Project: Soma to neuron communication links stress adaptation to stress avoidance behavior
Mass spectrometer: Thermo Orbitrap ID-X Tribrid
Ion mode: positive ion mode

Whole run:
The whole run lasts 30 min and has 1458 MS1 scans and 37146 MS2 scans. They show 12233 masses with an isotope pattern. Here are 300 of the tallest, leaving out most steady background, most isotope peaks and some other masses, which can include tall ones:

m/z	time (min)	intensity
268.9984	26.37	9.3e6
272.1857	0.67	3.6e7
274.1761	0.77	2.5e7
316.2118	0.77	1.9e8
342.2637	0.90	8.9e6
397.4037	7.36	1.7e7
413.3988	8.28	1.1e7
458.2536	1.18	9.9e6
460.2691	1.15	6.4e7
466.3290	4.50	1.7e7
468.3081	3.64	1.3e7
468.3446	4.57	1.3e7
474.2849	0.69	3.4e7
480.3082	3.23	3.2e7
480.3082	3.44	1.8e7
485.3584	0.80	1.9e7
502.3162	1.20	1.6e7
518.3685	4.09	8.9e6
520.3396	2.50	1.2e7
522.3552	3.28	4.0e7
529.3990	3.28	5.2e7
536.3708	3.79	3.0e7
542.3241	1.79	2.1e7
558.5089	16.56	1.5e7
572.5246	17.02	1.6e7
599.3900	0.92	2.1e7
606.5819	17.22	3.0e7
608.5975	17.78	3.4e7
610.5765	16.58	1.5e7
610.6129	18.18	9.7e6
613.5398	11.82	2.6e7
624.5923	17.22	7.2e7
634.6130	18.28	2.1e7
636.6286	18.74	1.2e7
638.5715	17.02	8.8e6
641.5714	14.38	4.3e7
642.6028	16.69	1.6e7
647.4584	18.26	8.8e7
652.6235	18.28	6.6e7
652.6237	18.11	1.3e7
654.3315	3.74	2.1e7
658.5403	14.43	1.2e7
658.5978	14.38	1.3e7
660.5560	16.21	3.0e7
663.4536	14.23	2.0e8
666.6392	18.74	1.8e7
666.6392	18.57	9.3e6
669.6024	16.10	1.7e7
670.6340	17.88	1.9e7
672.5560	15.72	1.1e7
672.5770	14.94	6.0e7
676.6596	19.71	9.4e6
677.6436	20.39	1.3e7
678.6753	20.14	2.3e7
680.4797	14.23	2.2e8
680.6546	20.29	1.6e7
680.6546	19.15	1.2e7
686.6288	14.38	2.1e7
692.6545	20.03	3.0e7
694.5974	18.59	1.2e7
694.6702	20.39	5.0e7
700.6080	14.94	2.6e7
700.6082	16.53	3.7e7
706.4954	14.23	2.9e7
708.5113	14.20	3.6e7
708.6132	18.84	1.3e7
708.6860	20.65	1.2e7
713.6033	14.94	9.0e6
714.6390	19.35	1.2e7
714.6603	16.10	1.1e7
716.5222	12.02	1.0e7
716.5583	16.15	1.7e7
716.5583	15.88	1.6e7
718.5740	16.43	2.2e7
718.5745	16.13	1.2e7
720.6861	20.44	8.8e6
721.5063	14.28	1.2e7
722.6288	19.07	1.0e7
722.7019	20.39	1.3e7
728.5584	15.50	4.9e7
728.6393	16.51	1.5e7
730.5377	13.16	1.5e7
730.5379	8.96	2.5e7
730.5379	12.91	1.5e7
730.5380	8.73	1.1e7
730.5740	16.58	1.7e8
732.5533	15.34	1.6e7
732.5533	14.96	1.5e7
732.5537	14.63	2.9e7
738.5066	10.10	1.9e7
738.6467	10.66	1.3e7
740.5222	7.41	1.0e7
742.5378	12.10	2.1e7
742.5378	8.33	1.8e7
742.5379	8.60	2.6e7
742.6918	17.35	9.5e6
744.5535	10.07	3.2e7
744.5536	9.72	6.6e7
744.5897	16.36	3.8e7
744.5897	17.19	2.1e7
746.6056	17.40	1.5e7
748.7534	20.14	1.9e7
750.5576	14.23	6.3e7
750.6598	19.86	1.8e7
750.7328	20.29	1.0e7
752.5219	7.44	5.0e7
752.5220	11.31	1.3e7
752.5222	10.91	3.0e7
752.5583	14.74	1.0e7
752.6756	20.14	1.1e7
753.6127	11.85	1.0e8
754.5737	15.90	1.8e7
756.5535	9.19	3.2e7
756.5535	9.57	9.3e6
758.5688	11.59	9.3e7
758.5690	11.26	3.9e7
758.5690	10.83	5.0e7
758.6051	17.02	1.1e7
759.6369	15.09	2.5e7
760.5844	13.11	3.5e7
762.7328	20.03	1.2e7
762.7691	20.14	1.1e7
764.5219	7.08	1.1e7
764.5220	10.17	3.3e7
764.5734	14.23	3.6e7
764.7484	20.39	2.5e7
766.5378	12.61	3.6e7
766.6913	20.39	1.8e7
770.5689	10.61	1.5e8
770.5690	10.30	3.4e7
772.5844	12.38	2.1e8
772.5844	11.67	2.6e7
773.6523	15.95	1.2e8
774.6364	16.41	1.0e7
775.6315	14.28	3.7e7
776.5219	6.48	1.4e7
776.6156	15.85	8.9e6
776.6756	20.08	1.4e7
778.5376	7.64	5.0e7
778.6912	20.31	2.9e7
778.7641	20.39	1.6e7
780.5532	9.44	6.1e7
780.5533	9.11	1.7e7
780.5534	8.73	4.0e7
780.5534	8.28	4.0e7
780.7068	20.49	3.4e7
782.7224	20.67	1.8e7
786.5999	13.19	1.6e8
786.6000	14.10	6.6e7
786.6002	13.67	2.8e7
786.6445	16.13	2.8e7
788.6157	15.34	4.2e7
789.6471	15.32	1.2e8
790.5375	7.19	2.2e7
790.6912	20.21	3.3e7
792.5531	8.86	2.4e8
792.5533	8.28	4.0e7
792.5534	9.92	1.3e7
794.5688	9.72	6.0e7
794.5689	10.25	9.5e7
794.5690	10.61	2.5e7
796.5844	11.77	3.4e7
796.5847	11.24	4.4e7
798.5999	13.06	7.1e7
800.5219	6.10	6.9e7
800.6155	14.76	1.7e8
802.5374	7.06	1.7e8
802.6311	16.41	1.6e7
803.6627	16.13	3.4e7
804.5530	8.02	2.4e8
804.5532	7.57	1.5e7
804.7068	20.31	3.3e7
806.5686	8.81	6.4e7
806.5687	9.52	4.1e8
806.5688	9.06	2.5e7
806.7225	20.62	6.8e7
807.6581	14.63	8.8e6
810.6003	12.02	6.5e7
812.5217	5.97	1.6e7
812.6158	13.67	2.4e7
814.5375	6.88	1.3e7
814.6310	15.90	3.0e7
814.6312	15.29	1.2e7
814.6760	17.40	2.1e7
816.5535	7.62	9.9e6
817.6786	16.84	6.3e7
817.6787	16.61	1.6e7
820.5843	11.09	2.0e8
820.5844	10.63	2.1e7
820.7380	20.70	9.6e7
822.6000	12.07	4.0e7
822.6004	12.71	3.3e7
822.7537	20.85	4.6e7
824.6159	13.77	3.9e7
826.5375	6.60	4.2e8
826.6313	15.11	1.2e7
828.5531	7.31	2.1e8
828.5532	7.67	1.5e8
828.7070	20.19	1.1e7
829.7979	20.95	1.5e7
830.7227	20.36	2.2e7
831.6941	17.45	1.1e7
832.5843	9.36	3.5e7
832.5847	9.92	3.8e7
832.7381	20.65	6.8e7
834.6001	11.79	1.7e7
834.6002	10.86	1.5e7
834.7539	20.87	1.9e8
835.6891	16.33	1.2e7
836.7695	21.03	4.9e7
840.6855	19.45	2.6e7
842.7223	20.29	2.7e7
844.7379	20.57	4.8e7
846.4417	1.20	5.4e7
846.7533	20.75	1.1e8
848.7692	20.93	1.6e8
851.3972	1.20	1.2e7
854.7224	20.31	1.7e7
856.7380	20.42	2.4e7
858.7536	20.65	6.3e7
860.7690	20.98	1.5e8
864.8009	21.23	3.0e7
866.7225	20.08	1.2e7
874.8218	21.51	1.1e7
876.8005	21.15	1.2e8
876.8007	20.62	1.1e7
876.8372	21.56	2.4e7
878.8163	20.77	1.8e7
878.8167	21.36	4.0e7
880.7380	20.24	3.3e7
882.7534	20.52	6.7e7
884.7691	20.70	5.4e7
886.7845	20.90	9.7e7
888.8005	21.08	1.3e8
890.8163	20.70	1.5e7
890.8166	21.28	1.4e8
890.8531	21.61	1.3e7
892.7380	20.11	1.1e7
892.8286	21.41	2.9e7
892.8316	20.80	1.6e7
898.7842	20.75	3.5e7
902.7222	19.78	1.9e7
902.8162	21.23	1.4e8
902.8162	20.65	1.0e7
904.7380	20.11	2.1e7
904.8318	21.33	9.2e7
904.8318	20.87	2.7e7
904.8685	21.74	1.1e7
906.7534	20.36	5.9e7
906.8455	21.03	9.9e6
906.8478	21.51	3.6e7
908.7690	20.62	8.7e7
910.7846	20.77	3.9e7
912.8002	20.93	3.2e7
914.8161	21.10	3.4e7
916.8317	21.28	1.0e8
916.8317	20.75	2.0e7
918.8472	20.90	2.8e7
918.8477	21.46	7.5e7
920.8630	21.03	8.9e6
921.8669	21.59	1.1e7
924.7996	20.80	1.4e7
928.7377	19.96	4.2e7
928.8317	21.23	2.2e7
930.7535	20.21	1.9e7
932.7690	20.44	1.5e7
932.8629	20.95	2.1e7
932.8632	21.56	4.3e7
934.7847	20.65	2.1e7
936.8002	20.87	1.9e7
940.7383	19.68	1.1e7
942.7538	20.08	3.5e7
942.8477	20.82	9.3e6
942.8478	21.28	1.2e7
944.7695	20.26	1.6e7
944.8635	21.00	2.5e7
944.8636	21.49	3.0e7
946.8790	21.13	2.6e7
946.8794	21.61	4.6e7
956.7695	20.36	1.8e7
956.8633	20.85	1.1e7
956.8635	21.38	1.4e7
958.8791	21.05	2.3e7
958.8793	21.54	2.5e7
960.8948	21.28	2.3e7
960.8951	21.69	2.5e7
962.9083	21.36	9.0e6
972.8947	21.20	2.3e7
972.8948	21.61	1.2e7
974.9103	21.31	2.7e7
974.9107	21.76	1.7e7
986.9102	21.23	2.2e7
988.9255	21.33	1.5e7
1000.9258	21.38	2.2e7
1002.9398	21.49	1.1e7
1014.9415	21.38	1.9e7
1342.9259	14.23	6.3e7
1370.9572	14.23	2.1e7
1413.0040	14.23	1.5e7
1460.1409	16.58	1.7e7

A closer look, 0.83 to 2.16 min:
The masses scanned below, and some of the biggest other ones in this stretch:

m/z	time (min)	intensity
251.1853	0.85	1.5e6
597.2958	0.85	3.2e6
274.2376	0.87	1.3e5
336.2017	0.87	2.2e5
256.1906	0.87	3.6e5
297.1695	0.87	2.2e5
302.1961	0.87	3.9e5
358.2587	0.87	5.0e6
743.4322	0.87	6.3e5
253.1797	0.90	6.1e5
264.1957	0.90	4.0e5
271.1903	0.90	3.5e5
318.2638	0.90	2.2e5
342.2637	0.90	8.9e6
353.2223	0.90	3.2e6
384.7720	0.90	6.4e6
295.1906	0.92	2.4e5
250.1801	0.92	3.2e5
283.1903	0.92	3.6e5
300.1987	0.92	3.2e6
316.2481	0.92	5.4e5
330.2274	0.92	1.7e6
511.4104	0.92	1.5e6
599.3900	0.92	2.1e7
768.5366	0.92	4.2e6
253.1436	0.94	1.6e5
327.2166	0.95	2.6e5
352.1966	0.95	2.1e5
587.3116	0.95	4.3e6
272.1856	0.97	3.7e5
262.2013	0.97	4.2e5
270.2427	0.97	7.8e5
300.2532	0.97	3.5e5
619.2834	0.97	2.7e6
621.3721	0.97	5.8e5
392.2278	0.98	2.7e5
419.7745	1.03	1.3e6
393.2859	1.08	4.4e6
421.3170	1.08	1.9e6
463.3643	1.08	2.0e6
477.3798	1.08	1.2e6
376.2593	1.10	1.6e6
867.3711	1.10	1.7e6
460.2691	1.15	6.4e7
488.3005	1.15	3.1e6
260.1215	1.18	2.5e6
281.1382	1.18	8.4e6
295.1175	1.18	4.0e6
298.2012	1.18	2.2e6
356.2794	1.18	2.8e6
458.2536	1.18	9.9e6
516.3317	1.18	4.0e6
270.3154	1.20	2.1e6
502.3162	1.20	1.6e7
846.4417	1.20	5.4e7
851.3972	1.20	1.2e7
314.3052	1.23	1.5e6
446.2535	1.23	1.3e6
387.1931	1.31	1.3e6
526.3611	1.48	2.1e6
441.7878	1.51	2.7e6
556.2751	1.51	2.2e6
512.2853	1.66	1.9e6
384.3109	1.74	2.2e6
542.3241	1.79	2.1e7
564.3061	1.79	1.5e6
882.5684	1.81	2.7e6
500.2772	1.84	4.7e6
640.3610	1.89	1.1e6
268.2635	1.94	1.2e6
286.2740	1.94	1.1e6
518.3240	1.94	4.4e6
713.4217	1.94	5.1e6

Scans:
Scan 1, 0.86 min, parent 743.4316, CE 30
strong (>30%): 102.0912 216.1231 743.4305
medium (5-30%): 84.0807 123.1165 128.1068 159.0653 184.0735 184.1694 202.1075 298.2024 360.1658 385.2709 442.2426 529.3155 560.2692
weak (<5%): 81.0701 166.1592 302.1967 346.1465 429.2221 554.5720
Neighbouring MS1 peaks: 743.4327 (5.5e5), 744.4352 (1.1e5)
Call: Low-mass fragments fit 159.0653 C7H11O4+, 128.1068 C7H14NO+, 123.1165 C9H15+, 102.0912 C5H12NO+, 84.0807 C5H10N+.

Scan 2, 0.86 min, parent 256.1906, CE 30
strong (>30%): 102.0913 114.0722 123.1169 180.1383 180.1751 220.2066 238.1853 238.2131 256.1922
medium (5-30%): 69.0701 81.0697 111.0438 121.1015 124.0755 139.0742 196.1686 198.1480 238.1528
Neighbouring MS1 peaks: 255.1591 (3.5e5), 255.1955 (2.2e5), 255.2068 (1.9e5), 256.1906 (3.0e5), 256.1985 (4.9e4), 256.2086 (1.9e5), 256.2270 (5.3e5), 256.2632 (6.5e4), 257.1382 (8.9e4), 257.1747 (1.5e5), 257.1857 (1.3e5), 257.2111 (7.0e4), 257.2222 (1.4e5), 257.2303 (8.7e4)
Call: Best ion formula, uncertain: C14H26NO3+. (p = 0.79) The spectrum may be mixed.
Fragment ions:
69.0701 = C5H9+
81.0697 = C6H9+
102.0913 = C5H12NO+
111.0438 = C6H7O2+
121.1015 = C9H13+
123.1169 = C9H15+
124.0755 = C7H10NO+
139.0742 = C8H11O2+
180.1383 = C11H18NO+ (loss of C3H8O2)
180.1751 = C12H22N+ (loss of C2H4O3)
196.1686 = C12H22NO+ (loss of C2H4O2)
198.1480 = C11H20NO2+ (loss of C3H6O)
256.1922 = precursor

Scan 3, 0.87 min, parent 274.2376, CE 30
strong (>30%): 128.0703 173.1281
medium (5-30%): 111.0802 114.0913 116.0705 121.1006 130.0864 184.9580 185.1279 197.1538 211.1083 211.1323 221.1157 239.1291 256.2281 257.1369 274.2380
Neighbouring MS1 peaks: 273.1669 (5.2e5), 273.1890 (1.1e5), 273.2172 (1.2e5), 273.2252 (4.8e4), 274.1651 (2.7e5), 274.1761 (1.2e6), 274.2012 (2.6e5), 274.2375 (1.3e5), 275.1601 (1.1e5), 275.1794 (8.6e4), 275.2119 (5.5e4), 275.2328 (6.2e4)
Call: Best ion formula, uncertain: C15H32NO3+. A better scan would help confirm this. The spectrum may be mixed.

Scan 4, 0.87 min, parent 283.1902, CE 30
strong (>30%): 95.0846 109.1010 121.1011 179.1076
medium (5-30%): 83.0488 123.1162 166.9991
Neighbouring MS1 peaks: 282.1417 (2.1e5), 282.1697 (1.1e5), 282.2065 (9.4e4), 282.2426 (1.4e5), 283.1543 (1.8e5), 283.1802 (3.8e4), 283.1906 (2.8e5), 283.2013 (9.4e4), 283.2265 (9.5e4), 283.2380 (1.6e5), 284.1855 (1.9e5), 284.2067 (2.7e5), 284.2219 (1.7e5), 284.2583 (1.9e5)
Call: Best ion formula, uncertain: C16H27O4+. A better scan would help confirm this. (p = 0.79) The spectrum may be mixed.
Fragment ions:
83.0488 = C5H7O+
95.0846 = C7H11+
109.1010 = C8H13+
121.1011 = C9H13+
123.1162 = C9H15+

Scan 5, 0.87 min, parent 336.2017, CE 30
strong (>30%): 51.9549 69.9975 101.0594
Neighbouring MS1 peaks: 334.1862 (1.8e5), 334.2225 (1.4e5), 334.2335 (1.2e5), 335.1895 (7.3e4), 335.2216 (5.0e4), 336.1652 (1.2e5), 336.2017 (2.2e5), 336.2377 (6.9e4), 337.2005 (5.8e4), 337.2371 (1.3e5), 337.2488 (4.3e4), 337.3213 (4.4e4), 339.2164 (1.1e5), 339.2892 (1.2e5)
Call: Best ion formula, uncertain: C15H30NO7+. Another ion of the same compound would help confirm this.

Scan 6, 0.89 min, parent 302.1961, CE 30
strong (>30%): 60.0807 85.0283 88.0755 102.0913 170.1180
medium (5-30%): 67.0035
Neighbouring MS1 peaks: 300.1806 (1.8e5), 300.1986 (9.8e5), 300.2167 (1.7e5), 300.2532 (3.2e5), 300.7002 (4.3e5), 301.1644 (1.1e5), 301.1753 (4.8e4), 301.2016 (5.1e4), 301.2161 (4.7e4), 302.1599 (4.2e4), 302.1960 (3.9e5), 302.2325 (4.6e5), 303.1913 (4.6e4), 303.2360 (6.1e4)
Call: Best ion formula, uncertain: C15H28NO5+. (p = 0.65) The spectrum may be mixed.
Fragment ions:
60.0807 = C3H10N+
85.0283 = C4H5O2+
88.0755 = C4H10NO+
102.0913 = C5H12NO+
170.1180 = C9H16NO2+

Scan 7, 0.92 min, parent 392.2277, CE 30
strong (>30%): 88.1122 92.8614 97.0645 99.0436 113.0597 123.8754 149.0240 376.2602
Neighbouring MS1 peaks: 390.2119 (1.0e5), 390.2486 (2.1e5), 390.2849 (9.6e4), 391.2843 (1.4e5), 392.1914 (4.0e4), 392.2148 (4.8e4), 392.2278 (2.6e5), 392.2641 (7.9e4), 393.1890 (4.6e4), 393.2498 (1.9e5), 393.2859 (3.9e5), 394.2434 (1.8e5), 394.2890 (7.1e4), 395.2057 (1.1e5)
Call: Best ion formula, uncertain: C18H34NO8+. This spectrum alone may not be enough to confirm it. (p = 0.82).
Fragment ions:
97.0645 = C6H9O+
99.0436 = C5H7O2+
113.0597 = C6H9O2+
149.0240 = C8H5O3+

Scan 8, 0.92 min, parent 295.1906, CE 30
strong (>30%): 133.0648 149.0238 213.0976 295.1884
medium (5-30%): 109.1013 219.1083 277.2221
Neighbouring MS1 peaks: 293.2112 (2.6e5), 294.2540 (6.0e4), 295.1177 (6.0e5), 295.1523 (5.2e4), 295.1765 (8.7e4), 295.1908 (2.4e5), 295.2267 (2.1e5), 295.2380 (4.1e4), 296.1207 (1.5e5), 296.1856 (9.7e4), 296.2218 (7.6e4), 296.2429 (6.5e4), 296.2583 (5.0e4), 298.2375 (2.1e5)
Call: Best ion formula, uncertain: C17H27O4+. This spectrum alone may not be enough to confirm it. (p = 0.52) The spectrum may be mixed.
Fragment ions:
109.1013 = C8H13+
133.0648 = C9H9O+
149.0238 = C8H5O3+
295.1884 = precursor

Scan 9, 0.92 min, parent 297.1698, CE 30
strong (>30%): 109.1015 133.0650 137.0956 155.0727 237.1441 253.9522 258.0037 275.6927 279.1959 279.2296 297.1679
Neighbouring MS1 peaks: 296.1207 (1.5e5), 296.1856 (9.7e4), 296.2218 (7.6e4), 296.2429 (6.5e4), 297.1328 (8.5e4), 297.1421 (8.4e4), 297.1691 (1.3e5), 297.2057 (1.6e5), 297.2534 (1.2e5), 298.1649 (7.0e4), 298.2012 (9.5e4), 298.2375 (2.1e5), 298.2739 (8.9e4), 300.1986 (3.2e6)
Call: Best ion formula, uncertain: C16H25O5+. This spectrum alone may not be enough to confirm it. The spectrum may be mixed.

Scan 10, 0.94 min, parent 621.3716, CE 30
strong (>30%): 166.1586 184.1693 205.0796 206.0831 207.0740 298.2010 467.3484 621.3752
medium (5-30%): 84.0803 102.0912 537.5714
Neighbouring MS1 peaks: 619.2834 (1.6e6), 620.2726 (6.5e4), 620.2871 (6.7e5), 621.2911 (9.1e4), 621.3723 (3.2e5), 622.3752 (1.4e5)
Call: Tentative formulas, best first: C31H54N2NaO9+, score 0.09. Low-mass fragments fit 166.1586 C11H20N+, 102.0912 C5H12NO+, 84.0803 C5H10N+. Commonly read as 84.0803 (lysine or pipecolate immonium), though other structures fit.

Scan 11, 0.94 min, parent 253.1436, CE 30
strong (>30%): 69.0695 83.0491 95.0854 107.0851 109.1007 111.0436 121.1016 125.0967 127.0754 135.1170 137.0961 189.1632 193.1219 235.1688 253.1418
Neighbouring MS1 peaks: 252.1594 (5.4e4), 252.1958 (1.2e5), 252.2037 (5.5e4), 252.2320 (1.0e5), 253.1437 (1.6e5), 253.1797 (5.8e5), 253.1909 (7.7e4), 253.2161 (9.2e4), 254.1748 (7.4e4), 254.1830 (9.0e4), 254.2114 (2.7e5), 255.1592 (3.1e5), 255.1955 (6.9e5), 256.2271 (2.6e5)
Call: Composition C14H21O4+; not identified further. (p = 0.96).
Fragment ions:
69.0695 = C5H9+
83.0491 = C5H7O+
95.0854 = C7H11+
107.0851 = C8H11+
109.1007 = C8H13+
111.0436 = C6H7O2+
121.1016 = C9H13+
125.0967 = C8H13O+
127.0754 = C7H11O2+
135.1170 = C10H15+
137.0961 = C9H13O+
193.1219 = C12H17O2+ (loss of C2H4O2)
253.1418 = precursor

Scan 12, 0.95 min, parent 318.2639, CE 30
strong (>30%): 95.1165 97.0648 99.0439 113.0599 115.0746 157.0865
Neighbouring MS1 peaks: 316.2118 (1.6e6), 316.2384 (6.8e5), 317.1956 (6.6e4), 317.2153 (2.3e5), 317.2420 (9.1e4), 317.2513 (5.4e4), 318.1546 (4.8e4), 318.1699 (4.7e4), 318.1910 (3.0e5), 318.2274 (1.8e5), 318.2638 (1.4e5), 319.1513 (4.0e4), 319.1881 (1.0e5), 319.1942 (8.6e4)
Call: Best ion formula, uncertain: C17H36NO4+. Another ion of the same compound would help confirm this. (p = 0.71) The spectrum may be mixed.
Fragment ions:
97.0648 = C6H9O+
99.0439 = C5H7O2+
113.0599 = C6H9O2+
115.0746 = C6H11O2+
157.0865 = C8H13O3+

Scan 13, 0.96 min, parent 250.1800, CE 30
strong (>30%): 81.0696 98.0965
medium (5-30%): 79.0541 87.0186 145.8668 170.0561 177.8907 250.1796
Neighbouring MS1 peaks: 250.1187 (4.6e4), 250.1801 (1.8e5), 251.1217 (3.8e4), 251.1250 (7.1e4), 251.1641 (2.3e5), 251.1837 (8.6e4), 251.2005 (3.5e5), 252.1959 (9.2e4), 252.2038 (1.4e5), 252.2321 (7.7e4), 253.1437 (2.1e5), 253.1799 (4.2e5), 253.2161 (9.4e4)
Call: Low-mass fragments fit 98.0965 C6H12N+, 81.0696 C6H9+, 79.0541 C6H7+.

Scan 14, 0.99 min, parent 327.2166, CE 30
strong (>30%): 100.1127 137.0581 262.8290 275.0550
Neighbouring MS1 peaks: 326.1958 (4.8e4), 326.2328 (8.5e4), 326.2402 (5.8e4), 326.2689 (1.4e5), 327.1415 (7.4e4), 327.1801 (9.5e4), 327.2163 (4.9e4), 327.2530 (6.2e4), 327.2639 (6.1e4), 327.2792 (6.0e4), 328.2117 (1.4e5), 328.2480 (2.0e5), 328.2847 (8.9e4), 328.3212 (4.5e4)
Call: Best ion formula, uncertain: C18H31O5+. Another ion of the same compound would help confirm this. Much of the strong signal is not assigned to this ion. The spectrum may be mixed.

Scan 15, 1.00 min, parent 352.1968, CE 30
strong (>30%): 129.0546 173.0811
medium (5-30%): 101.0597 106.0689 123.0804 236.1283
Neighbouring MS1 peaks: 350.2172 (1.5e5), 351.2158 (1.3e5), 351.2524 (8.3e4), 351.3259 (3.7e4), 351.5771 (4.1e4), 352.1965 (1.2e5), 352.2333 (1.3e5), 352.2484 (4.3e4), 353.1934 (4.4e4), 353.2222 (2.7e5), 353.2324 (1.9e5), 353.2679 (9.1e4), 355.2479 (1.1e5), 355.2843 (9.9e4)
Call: Best ion formula, uncertain: C15H30NO8+. Another ion of the same compound would help confirm this. (p = 0.81) The spectrum may be mixed.
Fragment ions:
101.0597 = C5H9O2+
123.0804 = C8H11O+
129.0546 = C6H9O3+
173.0811 = C8H13O4+
236.1283 = C13H18NO3+

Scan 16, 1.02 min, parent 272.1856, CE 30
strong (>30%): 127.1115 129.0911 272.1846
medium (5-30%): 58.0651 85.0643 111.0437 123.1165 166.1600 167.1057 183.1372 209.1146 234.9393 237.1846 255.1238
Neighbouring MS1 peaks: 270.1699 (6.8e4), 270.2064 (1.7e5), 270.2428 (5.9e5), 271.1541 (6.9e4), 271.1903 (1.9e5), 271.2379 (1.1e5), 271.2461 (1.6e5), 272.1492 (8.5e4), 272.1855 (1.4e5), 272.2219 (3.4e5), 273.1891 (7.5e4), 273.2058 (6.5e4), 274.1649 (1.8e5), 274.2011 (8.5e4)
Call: Low-mass fragments fit 129.0911 C7H13O2+, 127.1115 C8H15O+, 123.1165 C9H15+, 111.0437 C6H7O2+, 85.0643 C5H9O+, 58.0651 C3H8N+. The spectrum may be mixed.

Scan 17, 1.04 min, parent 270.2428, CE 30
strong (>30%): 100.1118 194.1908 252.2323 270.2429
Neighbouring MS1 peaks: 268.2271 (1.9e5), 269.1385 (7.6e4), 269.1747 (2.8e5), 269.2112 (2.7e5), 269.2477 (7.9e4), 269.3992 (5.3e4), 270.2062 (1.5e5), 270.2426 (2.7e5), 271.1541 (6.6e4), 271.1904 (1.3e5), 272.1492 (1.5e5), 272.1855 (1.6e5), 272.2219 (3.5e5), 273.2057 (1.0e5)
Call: C16H32NO2+; most likely C16H31NO2 as [M+H]+. No structure assigned. (p = 0.71).
Fragment ions:
100.1118 = C6H14N+
194.1908 = C13H24N+ (loss of C3H8O2)
252.2323 = C16H30NO+ (loss of H2O)
270.2429 = precursor

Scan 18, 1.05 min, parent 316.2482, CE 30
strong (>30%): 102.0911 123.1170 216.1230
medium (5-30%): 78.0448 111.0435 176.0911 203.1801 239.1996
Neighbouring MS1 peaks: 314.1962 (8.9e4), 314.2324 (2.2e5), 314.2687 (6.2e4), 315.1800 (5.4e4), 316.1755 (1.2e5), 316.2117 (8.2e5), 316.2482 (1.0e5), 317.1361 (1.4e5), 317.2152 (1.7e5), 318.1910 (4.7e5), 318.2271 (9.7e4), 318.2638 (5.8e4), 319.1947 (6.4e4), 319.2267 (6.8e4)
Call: Best ion formula, uncertain: C17H34NO4+. (p = 0.55) The spectrum may be mixed.
Fragment ions:
102.0911 = C5H12NO+
111.0435 = C6H7O2+
123.1170 = C9H15+
176.0911 = C7H14NO4+
216.1230 = C10H18NO4+
239.1996 = C15H27O2+ (loss of C2H7NO2)

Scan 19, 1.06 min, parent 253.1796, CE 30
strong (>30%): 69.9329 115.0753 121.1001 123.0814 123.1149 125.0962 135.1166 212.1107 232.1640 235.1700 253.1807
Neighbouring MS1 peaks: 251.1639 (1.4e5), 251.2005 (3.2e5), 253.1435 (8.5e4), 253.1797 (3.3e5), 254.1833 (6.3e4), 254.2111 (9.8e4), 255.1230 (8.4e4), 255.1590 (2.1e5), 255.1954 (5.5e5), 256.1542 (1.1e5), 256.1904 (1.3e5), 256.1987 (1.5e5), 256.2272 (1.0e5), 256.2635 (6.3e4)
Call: Composition C15H25O3+; not identified further.

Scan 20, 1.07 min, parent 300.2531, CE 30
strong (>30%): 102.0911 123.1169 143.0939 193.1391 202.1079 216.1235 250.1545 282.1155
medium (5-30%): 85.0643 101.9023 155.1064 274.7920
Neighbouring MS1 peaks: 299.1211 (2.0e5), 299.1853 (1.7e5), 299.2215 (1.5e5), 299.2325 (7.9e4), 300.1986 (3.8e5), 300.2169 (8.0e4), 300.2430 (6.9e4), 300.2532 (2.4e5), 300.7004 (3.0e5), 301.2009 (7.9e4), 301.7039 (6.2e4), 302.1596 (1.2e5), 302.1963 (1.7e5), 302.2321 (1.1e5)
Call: Best ion formula, uncertain: C17H34NO3+. A better scan would help confirm this. Much of the strong signal is not assigned to this ion. The spectrum may be mixed.

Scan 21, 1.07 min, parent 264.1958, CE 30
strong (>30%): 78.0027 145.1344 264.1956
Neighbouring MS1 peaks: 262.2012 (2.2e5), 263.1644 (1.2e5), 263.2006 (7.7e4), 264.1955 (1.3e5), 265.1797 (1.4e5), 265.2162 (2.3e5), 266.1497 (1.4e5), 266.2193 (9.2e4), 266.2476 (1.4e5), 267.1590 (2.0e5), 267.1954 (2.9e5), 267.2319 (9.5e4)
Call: Best ion formula, uncertain: C16H26NO2+. A better scan would help confirm this.

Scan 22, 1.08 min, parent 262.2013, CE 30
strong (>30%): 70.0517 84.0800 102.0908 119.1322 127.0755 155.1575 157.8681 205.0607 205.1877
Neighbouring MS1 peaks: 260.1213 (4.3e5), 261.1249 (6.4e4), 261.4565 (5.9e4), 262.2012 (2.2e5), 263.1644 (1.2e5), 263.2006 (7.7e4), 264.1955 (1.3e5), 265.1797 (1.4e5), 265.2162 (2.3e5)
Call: Best ion formula, uncertain: C13H28NO4+. Much of the strong signal is not assigned to this ion.

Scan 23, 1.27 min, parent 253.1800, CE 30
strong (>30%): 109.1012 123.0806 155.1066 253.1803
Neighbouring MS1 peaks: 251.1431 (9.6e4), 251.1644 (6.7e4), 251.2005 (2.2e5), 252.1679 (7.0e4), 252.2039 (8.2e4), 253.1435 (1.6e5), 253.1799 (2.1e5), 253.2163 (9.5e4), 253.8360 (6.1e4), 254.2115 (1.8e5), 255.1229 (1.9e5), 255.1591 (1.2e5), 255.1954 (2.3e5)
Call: Composition C15H25O3+; not identified further. (p = 0.98).
Fragment ions:
109.1012 = C8H13+
123.0806 = C8H11O+
155.1066 = C9H15O2+ (loss of C6H10O)
253.1803 = precursor

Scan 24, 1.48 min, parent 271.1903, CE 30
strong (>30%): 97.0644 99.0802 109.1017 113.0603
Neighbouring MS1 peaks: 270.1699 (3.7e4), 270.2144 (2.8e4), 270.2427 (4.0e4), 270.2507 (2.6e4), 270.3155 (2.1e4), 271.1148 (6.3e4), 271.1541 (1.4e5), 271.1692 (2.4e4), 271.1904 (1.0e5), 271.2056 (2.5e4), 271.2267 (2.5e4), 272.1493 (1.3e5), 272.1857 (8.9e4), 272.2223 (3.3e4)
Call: Composition C15H27O4+; not identified further. (p = 0.98).
Fragment ions:
97.0644 = C6H9O+
99.0802 = C6H11O+
109.1017 = C8H13+
113.0603 = C6H9O2+

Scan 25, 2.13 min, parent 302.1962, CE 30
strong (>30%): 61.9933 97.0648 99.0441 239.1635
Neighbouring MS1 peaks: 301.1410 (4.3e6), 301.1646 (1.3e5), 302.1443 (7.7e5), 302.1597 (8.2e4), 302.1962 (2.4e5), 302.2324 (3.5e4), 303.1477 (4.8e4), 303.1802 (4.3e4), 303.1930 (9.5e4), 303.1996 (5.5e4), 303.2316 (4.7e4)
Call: Composition C15H28NO5+; not identified further. (p = 0.91).
Fragment ions:
97.0648 = C6H9O+
99.0441 = C5H7O2+
239.1635 = C14H23O3+ (loss of CH5NO2)

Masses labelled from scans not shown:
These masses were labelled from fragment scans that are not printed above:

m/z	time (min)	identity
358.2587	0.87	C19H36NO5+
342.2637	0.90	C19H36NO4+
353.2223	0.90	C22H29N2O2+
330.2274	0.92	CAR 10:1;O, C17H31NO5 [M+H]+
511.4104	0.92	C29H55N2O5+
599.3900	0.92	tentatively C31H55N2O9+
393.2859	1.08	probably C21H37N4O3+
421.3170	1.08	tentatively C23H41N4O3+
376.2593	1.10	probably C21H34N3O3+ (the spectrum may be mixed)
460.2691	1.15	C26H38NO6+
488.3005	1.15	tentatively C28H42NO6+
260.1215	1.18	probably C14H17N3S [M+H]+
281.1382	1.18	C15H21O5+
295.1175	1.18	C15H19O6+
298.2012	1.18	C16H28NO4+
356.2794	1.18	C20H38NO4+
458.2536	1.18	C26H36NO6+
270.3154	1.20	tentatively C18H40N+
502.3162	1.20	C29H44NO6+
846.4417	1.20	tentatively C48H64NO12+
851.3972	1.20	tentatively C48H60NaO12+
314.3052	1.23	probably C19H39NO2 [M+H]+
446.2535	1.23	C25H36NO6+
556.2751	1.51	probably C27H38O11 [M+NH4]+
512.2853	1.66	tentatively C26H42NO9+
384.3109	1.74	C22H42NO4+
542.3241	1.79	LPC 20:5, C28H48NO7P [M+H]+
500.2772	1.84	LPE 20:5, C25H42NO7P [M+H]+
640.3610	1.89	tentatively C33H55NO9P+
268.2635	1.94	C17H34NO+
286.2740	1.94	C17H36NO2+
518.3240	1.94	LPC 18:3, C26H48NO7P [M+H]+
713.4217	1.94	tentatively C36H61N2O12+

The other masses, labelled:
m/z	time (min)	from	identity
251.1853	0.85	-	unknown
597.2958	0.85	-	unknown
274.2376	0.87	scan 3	tentatively C15H32NO3+ (the spectrum may be mixed)
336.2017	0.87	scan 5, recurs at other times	tentatively C15H30NO7+ (perhaps background, or a peak's tail)
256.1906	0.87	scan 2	tentatively C14H26NO3+ (the spectrum may be mixed)
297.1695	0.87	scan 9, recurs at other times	tentatively C16H25O5+ (the spectrum may be mixed) (perhaps background, or a peak's tail)
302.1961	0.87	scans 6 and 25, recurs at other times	tentatively C15H28NO5+ (the spectrum may be mixed) (perhaps background, or a peak's tail)
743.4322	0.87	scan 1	unknown
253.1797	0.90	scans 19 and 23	probably C15H25O3+
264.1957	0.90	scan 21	tentatively C16H26NO2+
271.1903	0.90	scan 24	C15H27O4+
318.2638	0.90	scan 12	tentatively C17H36NO4+ (the spectrum may be mixed)
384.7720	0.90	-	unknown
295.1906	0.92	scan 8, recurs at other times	tentatively C17H27O4+ (the spectrum may be mixed) (perhaps background, or a peak's tail)
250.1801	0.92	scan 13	unknown
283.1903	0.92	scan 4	tentatively C16H27O4+ (the spectrum may be mixed)
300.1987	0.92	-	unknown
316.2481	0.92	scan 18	tentatively C17H34NO4+ (the spectrum may be mixed)
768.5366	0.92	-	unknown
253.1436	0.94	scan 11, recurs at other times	C14H21O4+ (perhaps background, or a peak's tail)
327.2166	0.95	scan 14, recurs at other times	tentatively C18H31O5+ (the spectrum may be mixed) (perhaps background, or a peak's tail)
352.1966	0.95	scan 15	tentatively C15H30NO8+ (the spectrum may be mixed)
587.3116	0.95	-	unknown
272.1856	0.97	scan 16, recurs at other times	unknown (perhaps background, or a peak's tail)
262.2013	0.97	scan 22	tentatively C13H28NO4+ (the spectrum may be mixed)
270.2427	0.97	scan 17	probably C16H31NO2 [M+H]+
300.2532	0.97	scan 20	tentatively C17H34NO3+ (the spectrum may be mixed)
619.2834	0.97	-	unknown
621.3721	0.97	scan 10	unknown
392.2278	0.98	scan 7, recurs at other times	tentatively C18H34NO8+ (perhaps background, or a peak's tail)
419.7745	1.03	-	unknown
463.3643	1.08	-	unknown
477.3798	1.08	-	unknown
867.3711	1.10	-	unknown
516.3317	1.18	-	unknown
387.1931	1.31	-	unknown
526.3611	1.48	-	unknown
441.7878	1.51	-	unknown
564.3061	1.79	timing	probably [M+Na]+ of the molecule that gives 542.3241 (LPC 20:5)
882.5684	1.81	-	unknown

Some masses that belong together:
- At 1.79 min, 2 masses probably come from one molecule, LPC 20:5 (C28H48NO7P): 542.3241 [M+H]+ and 564.3061 [M+Na]+.